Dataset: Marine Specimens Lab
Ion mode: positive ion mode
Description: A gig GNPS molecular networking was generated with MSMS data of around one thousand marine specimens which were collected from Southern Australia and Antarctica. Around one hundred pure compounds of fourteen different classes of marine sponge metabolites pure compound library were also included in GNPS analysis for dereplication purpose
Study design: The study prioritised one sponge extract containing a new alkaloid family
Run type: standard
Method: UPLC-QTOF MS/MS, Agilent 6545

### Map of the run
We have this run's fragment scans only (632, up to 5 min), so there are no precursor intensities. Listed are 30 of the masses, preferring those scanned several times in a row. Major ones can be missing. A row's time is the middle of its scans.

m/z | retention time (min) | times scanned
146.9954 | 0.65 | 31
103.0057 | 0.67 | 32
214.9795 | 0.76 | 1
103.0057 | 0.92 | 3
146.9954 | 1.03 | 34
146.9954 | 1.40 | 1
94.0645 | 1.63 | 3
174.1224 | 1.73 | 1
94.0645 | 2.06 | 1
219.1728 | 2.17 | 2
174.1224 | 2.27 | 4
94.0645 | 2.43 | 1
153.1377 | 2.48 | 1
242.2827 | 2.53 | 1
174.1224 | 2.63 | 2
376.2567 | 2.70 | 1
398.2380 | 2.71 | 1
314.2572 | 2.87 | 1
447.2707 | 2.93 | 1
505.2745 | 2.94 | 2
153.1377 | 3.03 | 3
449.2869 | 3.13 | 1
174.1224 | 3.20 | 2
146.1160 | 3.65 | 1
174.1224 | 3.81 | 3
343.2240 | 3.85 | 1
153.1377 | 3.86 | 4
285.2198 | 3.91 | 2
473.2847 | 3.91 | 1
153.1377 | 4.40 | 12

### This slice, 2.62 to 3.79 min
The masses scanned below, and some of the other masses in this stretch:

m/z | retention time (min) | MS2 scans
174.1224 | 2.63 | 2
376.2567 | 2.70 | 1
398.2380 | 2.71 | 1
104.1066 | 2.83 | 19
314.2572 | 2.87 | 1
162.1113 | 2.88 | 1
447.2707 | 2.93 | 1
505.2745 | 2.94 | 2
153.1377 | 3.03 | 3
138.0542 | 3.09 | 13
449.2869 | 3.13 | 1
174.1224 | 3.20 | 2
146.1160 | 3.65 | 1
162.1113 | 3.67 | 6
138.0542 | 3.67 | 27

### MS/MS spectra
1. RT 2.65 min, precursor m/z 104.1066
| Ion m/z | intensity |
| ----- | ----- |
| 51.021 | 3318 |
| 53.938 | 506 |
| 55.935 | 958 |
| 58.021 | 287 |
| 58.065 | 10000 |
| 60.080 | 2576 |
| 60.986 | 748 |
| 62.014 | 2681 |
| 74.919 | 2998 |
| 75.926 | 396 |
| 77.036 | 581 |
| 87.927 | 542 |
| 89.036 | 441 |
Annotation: Composition C5H14NO+; not identified further. Class: Organonitrogen compounds. This scan alone may not settle the call.
Annotated peaks: m/z 58.065 C3H8N+ | m/z 60.080 C3H10N+

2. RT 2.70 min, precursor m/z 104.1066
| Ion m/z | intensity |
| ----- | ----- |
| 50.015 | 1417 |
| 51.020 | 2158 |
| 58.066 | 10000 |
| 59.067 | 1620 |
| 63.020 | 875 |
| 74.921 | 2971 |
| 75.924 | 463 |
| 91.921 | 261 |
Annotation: [M]+ of C5H14NO, probably Choline, C[N+](C)(C)CCO. Class: Organonitrogen compounds. This scan alone may not settle the call.
Annotated peaks: m/z 58.066 C3H8N+ dimethyliminium
Possible structures for C5H14NO [M]+ (probability): Choline, C[N+](C)(C)CCO: 80% | something else: 20%

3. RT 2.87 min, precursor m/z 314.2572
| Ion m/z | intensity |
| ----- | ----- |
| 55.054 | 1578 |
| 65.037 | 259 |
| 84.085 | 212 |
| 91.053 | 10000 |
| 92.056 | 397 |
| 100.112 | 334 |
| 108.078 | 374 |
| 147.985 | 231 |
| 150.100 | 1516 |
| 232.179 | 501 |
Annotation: Best ion formula, uncertain: C20H32N3+.
Annotated peaks: m/z 55.054 C4H7+ | m/z 91.053 C7H7+ | m/z 232.179 C14H22N3+
Possible structures for C20H31N3 [M+H]+ (probability): 2-benzyl-1,3-dicyclohexylguanidine, c1ccc(CNC(=NC2CCCCC2)NC2CCCCC2)cc1: 42% | something else: 58%

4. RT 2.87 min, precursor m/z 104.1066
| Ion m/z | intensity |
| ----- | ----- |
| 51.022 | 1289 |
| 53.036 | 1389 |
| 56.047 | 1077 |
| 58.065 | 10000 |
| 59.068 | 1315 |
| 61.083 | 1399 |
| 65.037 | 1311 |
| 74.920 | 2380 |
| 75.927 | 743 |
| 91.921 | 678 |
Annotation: Composition C5H14NO+; not identified further. This scan alone may not settle the call.

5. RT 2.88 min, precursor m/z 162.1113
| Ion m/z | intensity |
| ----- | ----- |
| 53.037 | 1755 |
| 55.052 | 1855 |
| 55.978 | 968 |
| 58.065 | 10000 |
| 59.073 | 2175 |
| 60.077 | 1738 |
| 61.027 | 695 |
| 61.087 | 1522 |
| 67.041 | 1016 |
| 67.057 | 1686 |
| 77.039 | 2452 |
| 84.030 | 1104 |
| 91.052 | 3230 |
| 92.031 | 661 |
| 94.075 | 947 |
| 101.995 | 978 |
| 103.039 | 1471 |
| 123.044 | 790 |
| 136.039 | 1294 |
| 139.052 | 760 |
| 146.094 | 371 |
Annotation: Best ion formula, uncertain: C7H16NO3+.
Annotated peaks: m/z 58.065 C3H8N+ | m/z 61.027 C2H5O2+ | m/z 77.039 C6H5+ | m/z 103.039 C4H7O3+

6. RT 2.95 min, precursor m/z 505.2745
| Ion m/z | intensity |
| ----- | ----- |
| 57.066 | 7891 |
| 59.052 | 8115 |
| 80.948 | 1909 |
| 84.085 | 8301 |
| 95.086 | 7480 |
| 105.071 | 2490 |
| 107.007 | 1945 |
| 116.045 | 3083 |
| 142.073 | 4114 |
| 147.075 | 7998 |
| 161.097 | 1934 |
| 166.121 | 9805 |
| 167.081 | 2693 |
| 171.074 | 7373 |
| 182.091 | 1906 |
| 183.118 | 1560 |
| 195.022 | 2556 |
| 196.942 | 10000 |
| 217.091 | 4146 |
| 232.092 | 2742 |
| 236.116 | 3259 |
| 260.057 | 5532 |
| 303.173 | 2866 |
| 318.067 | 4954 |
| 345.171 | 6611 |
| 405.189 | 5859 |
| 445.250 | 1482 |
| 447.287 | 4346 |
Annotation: Low-mass fragments fit 105.071 C8H9+, 95.086 C7H11+.

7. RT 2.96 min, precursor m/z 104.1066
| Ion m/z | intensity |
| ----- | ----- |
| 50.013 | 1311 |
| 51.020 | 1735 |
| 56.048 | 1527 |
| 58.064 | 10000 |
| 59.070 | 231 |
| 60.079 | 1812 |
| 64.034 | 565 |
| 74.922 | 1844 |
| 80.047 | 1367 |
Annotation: Composition C5H14NO+; not identified further. Class: Organonitrogen compounds. This scan alone may not settle the call.
Annotated peaks: m/z 58.064 C3H8N+

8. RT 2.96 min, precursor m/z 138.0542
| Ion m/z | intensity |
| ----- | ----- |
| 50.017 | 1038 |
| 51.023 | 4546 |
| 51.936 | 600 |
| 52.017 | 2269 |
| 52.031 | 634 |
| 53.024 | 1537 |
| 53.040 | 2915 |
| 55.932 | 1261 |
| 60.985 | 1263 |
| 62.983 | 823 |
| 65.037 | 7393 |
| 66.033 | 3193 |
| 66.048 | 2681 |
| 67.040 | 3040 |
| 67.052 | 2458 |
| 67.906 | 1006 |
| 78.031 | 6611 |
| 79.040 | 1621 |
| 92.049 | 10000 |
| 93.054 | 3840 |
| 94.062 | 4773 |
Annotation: Composition C7H8NO2+; not identified further. This scan alone may not settle the call.

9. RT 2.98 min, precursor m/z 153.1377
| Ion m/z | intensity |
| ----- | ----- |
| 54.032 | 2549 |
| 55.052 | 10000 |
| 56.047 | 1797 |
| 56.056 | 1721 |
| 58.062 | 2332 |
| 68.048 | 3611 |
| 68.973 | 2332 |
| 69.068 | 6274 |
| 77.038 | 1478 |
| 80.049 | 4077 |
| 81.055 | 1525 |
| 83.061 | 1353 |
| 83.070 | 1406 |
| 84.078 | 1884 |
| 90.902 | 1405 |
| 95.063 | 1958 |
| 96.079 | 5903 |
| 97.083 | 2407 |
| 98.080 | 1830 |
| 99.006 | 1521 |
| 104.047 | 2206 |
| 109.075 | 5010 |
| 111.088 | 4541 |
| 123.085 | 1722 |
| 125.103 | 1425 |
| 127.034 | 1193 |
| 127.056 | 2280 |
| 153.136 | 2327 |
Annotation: Composition C9H17N2+; not identified further. Some main peaks are unassigned, so the spectrum may be mixed.

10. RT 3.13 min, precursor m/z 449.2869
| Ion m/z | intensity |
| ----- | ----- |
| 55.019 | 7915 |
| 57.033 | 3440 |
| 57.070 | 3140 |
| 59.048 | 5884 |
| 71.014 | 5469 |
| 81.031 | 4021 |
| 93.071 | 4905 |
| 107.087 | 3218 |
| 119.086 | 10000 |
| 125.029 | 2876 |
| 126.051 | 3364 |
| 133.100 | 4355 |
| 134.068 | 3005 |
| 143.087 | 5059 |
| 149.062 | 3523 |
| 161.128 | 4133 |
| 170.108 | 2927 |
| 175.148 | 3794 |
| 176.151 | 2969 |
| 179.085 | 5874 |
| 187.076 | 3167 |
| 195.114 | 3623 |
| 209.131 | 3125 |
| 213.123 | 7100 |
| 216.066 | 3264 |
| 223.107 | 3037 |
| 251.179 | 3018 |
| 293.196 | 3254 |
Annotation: Low-mass fragments fit 119.086 C9H11+, 93.071 C7H9+, 71.014 C3H3O2+, 59.048 C3H7O+, 57.070 C4H9+, 57.033 C3H5O+, 55.019 C3H3O+.

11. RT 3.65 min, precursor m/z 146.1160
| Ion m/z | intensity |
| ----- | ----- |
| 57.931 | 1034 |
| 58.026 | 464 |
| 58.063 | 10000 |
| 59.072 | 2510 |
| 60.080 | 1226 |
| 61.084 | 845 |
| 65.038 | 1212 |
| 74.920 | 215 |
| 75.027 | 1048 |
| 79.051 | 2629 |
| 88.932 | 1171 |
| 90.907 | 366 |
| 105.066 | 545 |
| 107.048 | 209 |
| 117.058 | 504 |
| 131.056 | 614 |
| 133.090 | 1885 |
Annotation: Composition C7H16NO2+; not identified further. This scan alone may not settle the call. Some main peaks are unassigned, so the spectrum may be mixed.

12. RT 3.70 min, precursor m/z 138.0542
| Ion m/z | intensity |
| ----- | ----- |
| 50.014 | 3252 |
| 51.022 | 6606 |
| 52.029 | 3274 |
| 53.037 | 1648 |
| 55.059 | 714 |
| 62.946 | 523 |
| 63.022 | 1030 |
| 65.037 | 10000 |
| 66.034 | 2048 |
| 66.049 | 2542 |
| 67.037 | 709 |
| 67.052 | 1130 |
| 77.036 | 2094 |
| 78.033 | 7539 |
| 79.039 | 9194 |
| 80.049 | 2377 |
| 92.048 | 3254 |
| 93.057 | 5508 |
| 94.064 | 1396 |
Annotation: Composition C7H8NO2+; not identified further. Class: Pyridines and derivatives.
Annotated peaks: m/z 51.022 C4H3+ | m/z 63.022 C5H3+ | m/z 65.037 C5H5+ | m/z 66.034 C4H4N+ | m/z 78.033 C5H4N+ | m/z 80.049 C5H6N+ | m/z 92.048 C6H6N+ | m/z 94.064 C6H8N+

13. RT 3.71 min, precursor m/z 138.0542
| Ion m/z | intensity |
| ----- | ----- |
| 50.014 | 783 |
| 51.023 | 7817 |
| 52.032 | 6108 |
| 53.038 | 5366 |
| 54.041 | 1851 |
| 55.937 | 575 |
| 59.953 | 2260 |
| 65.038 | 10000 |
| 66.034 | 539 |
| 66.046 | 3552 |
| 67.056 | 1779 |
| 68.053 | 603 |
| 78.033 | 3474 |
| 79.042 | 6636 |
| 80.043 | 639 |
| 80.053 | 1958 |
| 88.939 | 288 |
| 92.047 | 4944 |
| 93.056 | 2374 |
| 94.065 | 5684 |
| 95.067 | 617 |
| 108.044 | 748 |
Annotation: Composition C7H8NO2+; not identified further. Class: Pyridines and derivatives.
Annotated peaks: m/z 51.023 C4H3+ | m/z 53.038 C4H5+ | m/z 65.038 C5H5+ | m/z 66.034 C4H4N+ | m/z 78.033 C5H4N+ | m/z 94.065 C6H8N+ | m/z 108.044 C6H6NO+

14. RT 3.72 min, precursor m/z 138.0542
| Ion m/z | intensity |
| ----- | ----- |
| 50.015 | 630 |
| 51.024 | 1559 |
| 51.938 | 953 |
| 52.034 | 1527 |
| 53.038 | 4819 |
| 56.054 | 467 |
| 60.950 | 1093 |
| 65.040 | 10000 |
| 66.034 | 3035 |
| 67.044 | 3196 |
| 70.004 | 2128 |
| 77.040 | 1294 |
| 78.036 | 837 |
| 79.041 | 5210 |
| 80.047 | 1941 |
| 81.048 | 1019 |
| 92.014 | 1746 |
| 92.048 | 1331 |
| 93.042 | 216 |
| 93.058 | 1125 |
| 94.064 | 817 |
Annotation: Composition C7H8NO2+; not identified further.
Annotated peaks: m/z 51.024 C4H3+ | m/z 53.038 C4H5+ | m/z 65.040 C5H5+ | m/z 66.034 C4H4N+ | m/z 77.040 C6H5+ | m/z 94.064 C6H8N+

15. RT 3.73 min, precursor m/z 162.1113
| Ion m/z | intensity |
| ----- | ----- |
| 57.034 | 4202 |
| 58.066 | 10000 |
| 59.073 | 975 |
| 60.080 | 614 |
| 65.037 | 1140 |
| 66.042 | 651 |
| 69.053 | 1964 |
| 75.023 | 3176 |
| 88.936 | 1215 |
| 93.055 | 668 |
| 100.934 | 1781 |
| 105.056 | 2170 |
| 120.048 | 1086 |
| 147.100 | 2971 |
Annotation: Composition C7H16NO3+; not identified further.
Annotated peaks: m/z 57.034 C3H5O+ | m/z 58.066 C3H8N+ | m/z 60.080 C3H10N+ | m/z 65.037 C5H5+ | m/z 93.055 C3H9O3+

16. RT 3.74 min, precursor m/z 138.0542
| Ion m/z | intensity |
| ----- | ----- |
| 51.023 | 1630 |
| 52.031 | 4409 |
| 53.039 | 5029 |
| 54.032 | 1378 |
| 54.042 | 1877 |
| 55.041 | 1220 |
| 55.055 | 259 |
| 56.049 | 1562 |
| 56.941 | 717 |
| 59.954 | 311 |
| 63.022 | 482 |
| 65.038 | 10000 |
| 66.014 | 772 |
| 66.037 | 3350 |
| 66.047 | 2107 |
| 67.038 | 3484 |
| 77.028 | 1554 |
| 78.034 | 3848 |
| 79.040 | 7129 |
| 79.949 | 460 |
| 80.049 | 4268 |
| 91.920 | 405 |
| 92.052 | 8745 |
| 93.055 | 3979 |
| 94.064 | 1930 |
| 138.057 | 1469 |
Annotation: Composition C7H8NO2+; not identified further.
Annotated peaks: m/z 51.023 C4H3+ | m/z 53.039 C4H5+ | m/z 56.049 C3H6N+ | m/z 63.022 C5H3+ | m/z 65.038 C5H5+ | m/z 78.034 C5H4N+ | m/z 80.049 C5H6N+ | m/z 94.064 C6H8N+

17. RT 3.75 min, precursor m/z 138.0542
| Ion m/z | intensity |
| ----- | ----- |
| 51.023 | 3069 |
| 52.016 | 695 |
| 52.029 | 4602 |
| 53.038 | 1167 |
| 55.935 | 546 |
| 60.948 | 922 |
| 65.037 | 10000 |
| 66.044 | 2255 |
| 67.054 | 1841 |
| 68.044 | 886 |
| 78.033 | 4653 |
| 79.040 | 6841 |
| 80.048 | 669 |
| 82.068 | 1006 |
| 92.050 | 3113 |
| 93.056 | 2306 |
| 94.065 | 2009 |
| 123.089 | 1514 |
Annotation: Composition C7H8NO2+; not identified further. Class: Pyridines and derivatives.
Annotated peaks: m/z 51.023 C4H3+ | m/z 53.038 C4H5+ | m/z 65.037 C5H5+ | m/z 67.054 C5H7+ | m/z 78.033 C5H4N+ | m/z 80.048 C5H6N+ | m/z 92.050 C6H6N+ | m/z 94.065 C6H8N+

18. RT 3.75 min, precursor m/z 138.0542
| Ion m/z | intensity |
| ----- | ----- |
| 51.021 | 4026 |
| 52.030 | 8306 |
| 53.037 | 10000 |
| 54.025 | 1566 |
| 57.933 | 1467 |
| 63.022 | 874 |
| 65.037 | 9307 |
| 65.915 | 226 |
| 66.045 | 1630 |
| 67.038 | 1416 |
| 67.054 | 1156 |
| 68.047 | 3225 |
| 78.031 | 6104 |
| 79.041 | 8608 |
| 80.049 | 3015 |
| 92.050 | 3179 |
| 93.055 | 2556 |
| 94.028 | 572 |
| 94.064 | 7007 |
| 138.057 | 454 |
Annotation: Composition C7H8NO2+; not identified further. Class: Pyridines and derivatives.
Annotated peaks: m/z 53.037 C4H5+ | m/z 63.022 C5H3+ | m/z 67.054 C5H7+ | m/z 80.049 C5H6N+ | m/z 92.050 C6H6N+ | m/z 94.028 C5H4NO+ | m/z 94.064 C6H8N+

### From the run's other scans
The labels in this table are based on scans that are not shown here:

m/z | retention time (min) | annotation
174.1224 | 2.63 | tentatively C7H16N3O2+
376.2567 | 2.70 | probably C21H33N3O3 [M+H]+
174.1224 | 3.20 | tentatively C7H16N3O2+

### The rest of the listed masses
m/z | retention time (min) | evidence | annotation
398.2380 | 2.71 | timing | probably [M+Na]+ of the molecule that gives 376.2567 (C21H33N3O3)
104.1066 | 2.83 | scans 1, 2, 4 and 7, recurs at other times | likely Choline, C5H14NO [M]+ (perhaps background, or a peak's tail)
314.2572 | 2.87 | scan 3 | tentatively C20H32N3+
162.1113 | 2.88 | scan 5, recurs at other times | tentatively C7H16NO3+ (perhaps background, or a peak's tail)
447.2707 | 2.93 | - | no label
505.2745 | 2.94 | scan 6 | no label
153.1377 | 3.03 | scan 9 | probably C9H17N2+ (the spectrum may be mixed)
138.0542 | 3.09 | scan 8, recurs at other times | probably C7H8NO2+ (perhaps background, or a peak's tail)
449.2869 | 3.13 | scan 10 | no label
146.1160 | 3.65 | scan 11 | probably C7H16NO2+ (the spectrum may be mixed)
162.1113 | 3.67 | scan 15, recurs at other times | C7H16NO3+ (perhaps background, or a peak's tail)
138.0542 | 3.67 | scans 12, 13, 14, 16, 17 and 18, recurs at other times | C7H8NO2+ (perhaps background, or a peak's tail)

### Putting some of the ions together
- At 2.70 min, 2 masses probably come from one molecule, C21H33N3O3: 376.2567 [M+H]+ and 398.2380 [M+Na]+.